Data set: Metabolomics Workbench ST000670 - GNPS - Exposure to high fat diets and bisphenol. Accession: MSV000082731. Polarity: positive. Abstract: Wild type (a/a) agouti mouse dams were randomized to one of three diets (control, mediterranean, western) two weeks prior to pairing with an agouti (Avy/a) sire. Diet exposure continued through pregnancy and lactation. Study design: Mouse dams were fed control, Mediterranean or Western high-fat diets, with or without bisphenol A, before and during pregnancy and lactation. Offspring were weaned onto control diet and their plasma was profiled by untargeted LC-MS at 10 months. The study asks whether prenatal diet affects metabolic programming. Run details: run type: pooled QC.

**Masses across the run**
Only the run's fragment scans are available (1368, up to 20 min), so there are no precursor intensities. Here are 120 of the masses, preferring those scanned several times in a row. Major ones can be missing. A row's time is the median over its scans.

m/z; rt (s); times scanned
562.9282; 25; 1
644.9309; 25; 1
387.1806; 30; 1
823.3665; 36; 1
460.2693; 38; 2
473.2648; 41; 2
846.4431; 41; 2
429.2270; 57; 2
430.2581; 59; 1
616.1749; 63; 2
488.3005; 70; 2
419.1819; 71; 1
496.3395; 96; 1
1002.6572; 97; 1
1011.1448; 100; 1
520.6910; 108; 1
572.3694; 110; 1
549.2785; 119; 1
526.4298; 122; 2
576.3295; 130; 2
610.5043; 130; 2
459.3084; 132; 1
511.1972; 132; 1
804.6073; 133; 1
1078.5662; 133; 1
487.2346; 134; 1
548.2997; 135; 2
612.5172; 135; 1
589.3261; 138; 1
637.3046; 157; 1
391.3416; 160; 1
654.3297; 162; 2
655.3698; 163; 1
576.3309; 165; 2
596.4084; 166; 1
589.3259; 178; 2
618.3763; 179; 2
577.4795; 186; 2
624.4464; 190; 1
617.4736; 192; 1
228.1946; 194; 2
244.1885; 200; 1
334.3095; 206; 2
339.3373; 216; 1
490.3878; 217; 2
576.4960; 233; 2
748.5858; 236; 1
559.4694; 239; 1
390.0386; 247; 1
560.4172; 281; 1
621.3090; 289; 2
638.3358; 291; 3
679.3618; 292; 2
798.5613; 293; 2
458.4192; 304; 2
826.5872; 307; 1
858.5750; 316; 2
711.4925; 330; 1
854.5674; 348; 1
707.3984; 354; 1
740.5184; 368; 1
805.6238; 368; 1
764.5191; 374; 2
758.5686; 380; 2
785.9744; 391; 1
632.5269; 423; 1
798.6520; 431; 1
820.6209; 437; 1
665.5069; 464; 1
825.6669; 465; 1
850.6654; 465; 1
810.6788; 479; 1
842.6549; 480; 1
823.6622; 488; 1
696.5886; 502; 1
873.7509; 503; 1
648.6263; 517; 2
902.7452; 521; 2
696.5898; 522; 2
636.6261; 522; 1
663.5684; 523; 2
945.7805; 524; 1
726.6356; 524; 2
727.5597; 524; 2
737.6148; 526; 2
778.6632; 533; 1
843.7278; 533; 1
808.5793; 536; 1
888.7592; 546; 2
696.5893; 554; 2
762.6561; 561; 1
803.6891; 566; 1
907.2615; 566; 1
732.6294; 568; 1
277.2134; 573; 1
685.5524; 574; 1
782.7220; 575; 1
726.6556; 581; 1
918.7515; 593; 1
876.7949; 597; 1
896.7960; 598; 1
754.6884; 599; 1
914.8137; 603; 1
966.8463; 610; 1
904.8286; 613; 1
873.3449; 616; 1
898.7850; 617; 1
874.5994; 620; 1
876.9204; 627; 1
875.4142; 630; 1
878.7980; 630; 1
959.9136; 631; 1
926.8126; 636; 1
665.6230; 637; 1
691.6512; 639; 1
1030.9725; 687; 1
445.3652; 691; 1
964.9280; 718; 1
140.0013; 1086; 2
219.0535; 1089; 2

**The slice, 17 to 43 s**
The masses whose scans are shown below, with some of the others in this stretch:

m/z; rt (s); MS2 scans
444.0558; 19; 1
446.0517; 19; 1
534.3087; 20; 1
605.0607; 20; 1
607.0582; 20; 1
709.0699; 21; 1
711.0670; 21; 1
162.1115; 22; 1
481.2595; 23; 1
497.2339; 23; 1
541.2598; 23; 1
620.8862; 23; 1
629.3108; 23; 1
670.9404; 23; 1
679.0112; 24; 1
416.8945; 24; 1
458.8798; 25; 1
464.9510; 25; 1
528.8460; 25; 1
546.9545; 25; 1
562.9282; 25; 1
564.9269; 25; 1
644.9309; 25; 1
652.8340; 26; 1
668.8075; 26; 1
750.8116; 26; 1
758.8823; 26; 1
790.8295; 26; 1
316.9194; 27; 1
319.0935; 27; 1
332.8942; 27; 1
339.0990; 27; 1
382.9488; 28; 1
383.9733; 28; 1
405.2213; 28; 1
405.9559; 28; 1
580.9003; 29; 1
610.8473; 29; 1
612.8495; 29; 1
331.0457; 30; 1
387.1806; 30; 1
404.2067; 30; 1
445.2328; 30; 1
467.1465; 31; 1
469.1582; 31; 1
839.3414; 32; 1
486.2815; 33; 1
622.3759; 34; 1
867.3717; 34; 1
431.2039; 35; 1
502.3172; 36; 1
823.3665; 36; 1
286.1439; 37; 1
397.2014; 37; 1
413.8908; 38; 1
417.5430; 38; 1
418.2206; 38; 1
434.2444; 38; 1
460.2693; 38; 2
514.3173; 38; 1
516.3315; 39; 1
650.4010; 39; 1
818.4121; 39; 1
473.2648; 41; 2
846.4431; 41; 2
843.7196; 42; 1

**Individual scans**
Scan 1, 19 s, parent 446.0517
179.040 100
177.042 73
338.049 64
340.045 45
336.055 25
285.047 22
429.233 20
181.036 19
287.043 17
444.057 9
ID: Candidate ion formulas, none certain: C12H20N3O11S2+ 0.11.

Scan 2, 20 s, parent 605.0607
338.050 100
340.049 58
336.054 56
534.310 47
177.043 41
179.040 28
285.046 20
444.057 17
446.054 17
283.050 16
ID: Reads as inorganic or metal-containing ion. This scan alone may not settle the call. Confidence 0.78.

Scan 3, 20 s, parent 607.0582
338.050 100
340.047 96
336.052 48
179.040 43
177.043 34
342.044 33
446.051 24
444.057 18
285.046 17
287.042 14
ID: Reads as inorganic or metal-containing ion. This scan alone may not settle the call. Confidence 0.70.

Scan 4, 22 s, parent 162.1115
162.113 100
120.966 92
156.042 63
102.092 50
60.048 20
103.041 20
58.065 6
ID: Ion formula probably C7H16NO3+. This scan alone may not settle the call. Much of the strong signal is not assigned to this ion.

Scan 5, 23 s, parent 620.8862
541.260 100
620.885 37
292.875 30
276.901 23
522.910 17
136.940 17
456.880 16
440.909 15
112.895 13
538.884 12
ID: Reads as inorganic or metal-containing ion. Confidence 0.80.

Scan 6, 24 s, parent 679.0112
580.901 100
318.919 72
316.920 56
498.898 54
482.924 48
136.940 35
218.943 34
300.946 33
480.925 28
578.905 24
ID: Reads as inorganic or metal-containing ion. Confidence 0.80.

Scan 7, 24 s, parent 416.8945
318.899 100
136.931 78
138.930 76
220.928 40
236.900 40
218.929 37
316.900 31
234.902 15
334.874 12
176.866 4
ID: Reads as inorganic or metal-containing ion. Confidence 0.80.

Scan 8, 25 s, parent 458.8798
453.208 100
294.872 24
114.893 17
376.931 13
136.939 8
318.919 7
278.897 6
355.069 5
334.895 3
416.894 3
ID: Reads as inorganic or metal-containing ion. Confidence 0.80.

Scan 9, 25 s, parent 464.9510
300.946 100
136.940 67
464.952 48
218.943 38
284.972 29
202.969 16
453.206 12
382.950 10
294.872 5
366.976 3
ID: Reads as inorganic or metal-containing ion. Confidence 0.80.

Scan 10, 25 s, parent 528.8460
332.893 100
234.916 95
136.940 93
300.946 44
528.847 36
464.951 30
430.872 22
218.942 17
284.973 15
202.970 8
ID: Reads as inorganic or metal-containing ion. Confidence 0.80.

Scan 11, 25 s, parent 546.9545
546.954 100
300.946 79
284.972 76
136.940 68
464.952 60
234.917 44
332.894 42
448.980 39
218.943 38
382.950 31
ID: Reads as inorganic or metal-containing ion. Confidence 0.80.

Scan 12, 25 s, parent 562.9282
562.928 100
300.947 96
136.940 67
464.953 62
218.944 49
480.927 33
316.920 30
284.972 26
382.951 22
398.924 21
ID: Reads as inorganic or metal-containing ion. Confidence 0.80.

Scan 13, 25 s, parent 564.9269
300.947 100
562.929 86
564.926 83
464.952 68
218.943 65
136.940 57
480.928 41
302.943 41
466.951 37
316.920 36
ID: Reads as inorganic or metal-containing ion. Confidence 0.80.

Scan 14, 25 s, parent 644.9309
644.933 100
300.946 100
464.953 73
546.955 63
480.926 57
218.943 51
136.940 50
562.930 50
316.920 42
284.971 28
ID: Reads as inorganic or metal-containing ion. Confidence 0.80.

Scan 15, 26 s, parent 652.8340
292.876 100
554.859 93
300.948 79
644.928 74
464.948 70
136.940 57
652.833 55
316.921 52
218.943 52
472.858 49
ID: Reads as inorganic or metal-containing ion. Confidence 0.80.

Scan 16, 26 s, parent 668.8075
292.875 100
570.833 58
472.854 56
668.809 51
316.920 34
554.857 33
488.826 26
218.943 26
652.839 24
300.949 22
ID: Reads as inorganic or metal-containing ion. Confidence 0.80.

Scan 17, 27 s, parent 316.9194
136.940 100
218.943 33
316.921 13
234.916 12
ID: Reads as salt cluster ion (C4H9O8PNaK2+). Confidence 0.97.

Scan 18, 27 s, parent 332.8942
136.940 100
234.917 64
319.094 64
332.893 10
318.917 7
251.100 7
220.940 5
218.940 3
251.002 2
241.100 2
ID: Reads as inorganic or metal-containing ion. Confidence 0.80.

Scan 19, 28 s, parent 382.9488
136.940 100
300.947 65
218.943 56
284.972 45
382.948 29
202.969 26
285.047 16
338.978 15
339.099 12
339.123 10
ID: Reads as inorganic or metal-containing ion. Confidence 0.80.

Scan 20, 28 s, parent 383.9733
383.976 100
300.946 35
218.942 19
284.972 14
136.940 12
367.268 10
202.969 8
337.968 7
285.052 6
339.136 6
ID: Neutral losses: CH2O2 to 337.968.

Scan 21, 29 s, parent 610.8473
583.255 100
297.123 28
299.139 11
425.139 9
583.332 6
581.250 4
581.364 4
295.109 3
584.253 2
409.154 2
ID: Reads as inorganic or metal-containing ion. This scan alone may not settle the call. Confidence 0.77.

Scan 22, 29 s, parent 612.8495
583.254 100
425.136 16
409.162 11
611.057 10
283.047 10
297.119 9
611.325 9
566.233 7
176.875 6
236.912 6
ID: Reads as inorganic or metal-containing ion. This scan alone may not settle the call. Confidence 0.73.

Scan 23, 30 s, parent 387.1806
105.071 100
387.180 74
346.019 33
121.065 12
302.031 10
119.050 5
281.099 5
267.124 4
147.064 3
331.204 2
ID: Ion C22H27O6+, likely [M+H]+ of C22H26O6; structure open. This scan alone may not settle the call. Confidence 0.87.
Ranked candidates for C22H26O6 [M+H]+: Cc1ccc(C2OC3COC(c4ccc(C)cc4)OC3C(C(O)CO)O2)cc1 (27%); Cc1ccc(COC2OC3COC(c4ccc(C)cc4)OC3C(O)C2O)cc1 (8%); Cc1ccccc1C1OC2COC(c3ccccc3C)OC2C(C(O)CO)O1 (4%); Cc1ccc(C2OCC(C(O)C(O)C3COC(c4ccc(C)cc4)O3)O2)cc1 (3%); Cc1ccc(C2OCC(C3OC(c4ccc(C)cc4)OC3C(O)CO)O2)cc1 (3%); other (55%)
Annotated peaks: m/z 387.180 C22H27O6+ (precursor); m/z 267.124 C14H19O5+ (loss of C8H8O); m/z 121.065 C8H9O+; m/z 119.050 C8H7O+; m/z 105.071 C8H9+

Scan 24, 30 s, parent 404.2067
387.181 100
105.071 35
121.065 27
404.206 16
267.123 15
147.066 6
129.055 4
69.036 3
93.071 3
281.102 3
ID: Comes out with scan 23, and the two masses fit one molecule, C22H26O6, as [M+H]+ there and [M+NH4]+ here. The ion is then C22H30NO6+.
Ranked candidates for C22H26O6 [M+NH4]+: Cc1ccc(C2OC3COC(c4ccc(C)cc4)OC3C(C(O)CO)O2)cc1 (47%); Cc1cccc(C2OC3COC(c4cccc(C)c4)OC3C(C(O)CO)O2)c1 (6%); Cc1ccccc1C1OC2COC(c3ccccc3C)OC2C(C(O)CO)O1 (5%); Cc1ccc(C2OCC(C3OC(c4ccc(C)cc4)OC3C(O)CO)O2)cc1 (4%); other (38%)
Annotated peaks: m/z 404.206 C22H30NO6+ (precursor); m/z 387.181 C22H27O6+ (loss of NH3); m/z 267.123 C14H19O5+ (loss of C8H11NO); m/z 147.066 C6H11O4+; m/z 129.055 C6H9O3+; m/z 121.065 C8H9O+

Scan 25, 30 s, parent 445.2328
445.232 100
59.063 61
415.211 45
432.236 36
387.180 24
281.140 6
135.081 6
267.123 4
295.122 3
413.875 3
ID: Composition C24H33N2O6+; not identified further. This ion alone may not settle the call.

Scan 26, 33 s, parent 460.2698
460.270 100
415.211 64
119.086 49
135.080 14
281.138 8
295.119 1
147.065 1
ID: Ion formula probably C26H38NO6+. Confidence 0.59.
Annotated peaks: m/z 460.270 C26H38NO6+ (precursor); m/z 415.211 C24H31O6+ (loss of C2H7N); m/z 281.138 C15H21O5+ (loss of C11H17NO); m/z 135.080 C9H11O+; m/z 119.086 C9H11+

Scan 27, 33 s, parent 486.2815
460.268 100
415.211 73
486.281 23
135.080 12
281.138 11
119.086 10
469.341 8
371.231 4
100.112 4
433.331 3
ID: Candidate ion formulas, none certain: C21H45NO9P+ 0.34; C28H40NO6+ 0.11. Small ions: 119.086 C9H11+.

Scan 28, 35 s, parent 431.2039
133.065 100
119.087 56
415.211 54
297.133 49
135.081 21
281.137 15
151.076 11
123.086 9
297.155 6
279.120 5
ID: Ion C24H31O7+, likely [M+H]+ of C24H30O7; structure open. Confidence 0.94.
Annotated peaks: m/z 297.133 C15H21O6+ (loss of C9H10O); m/z 281.137 C15H21O5+ (loss of C9H10O2); m/z 151.076 C9H11O2+; m/z 135.081 C9H11O+; m/z 133.065 C9H9O+; m/z 119.087 C9H11+

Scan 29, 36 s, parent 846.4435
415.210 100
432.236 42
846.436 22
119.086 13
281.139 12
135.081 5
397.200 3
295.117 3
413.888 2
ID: Small ions: 135.081 C9H11O+, 119.086 C9H11+.

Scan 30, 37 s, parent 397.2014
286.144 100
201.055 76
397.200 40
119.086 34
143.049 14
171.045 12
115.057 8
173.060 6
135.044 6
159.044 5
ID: Composition C24H29O5+; not identified further. This scan alone may not settle the call. Confidence 0.92.
Ranked candidates for C24H30O6 [M+H-H2O]+: Dimethyldibenzylidene sorbitol, Cc1ccc(C2OC3COC(c4ccc(C)c(C)c4)OC3C(C(O)CO)O2)cc1C (17%); Cc1ccc(C)c(C2OC3COC(c4cc(C)ccc4C)OC3C(C(O)CO)O2)c1 (6%); other (77%)
Annotated peaks: m/z 397.200 C24H29O5+ (precursor); m/z 201.055 C12H9O3+ (loss of C12H20O2); m/z 173.060 C11H9O2+; m/z 171.045 C11H7O2+; m/z 159.044 C10H7O2+; m/z 143.049 C10H7O+; m/z 135.044 C8H7O2+; m/z 119.086 C9H11+

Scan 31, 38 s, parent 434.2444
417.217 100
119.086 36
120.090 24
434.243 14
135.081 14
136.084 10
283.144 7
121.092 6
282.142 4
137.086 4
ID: Candidate ion formulas, none certain: C26H32N3O3+ 0.29. Neutral losses: NH3 to 417.217. Small ions: 119.086 C9H11+.

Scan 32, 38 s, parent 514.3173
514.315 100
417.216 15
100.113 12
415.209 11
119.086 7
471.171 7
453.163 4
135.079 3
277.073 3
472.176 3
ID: Small ions: 119.086 C9H11+, 100.113 C6H14N+.

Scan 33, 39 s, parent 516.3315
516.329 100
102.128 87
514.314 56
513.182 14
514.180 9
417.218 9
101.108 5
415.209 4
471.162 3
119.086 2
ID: Candidate ion formulas, none certain: C30H46NO6+ 0.29. Small ions: 102.128 C6H16N+, 101.108 C5H13N2+.

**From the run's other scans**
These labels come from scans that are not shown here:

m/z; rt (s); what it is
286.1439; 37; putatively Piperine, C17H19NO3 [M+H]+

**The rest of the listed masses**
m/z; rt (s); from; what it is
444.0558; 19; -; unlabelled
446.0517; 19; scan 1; unlabelled
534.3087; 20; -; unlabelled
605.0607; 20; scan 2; probably an inorganic or metal-containing ion
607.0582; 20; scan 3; probably an inorganic or metal-containing ion
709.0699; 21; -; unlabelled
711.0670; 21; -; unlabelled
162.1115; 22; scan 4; tentatively C7H16NO3+ (the spectrum may be mixed)
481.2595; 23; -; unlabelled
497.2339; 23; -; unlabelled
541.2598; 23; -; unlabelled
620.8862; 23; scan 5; probably an inorganic or metal-containing ion
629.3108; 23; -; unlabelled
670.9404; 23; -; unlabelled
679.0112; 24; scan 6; probably an inorganic or metal-containing ion
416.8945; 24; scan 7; probably an inorganic or metal-containing ion
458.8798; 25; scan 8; probably an inorganic or metal-containing ion
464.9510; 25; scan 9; probably an inorganic or metal-containing ion
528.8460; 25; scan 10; probably an inorganic or metal-containing ion
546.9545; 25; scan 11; probably an inorganic or metal-containing ion
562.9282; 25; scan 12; probably an inorganic or metal-containing ion
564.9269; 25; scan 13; probably an inorganic or metal-containing ion
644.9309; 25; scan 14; probably an inorganic or metal-containing ion
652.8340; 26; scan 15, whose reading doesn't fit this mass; unlabelled
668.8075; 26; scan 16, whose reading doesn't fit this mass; unlabelled
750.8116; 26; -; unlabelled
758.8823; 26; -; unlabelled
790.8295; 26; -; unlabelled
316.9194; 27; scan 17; probably a salt cluster ion
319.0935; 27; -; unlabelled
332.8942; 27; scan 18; probably an inorganic or metal-containing ion
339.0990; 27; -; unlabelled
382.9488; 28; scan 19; probably an inorganic or metal-containing ion
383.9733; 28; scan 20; unlabelled
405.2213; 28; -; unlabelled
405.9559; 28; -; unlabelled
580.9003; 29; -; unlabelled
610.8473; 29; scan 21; probably an inorganic or metal-containing ion
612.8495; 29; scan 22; probably an inorganic or metal-containing ion
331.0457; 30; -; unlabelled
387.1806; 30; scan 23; probably C22H26O6 [M+H]+
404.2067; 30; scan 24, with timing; probably [M+NH4]+ of the molecule that gives 387.1806 (C22H26O6)
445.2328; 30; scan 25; probably C24H33N2O6+
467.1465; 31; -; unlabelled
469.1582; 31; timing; probably [M+K]+ of the molecule that gives 431.2039 (C24H30O7)
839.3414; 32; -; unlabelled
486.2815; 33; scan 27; unlabelled
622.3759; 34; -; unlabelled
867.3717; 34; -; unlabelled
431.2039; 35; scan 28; probably C24H30O7 [M+H]+
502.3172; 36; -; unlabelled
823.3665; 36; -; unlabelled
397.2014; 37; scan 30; probably C24H29O5+
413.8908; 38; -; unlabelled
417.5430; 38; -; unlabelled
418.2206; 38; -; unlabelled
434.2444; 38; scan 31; unlabelled
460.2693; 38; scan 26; tentatively C26H38NO6+
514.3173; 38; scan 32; unlabelled
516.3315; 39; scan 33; unlabelled
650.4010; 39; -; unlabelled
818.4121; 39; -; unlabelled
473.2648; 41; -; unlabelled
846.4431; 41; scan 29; unlabelled
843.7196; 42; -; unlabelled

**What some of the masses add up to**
- At 30 s, 2 masses probably come from one molecule, C22H26O6: 387.1806 [M+H]+ and 404.2067 [M+NH4]+.
- At 35 s, 2 masses probably come from one molecule, C24H30O7: 431.2039 [M+H]+ and 469.1582 [M+K]+.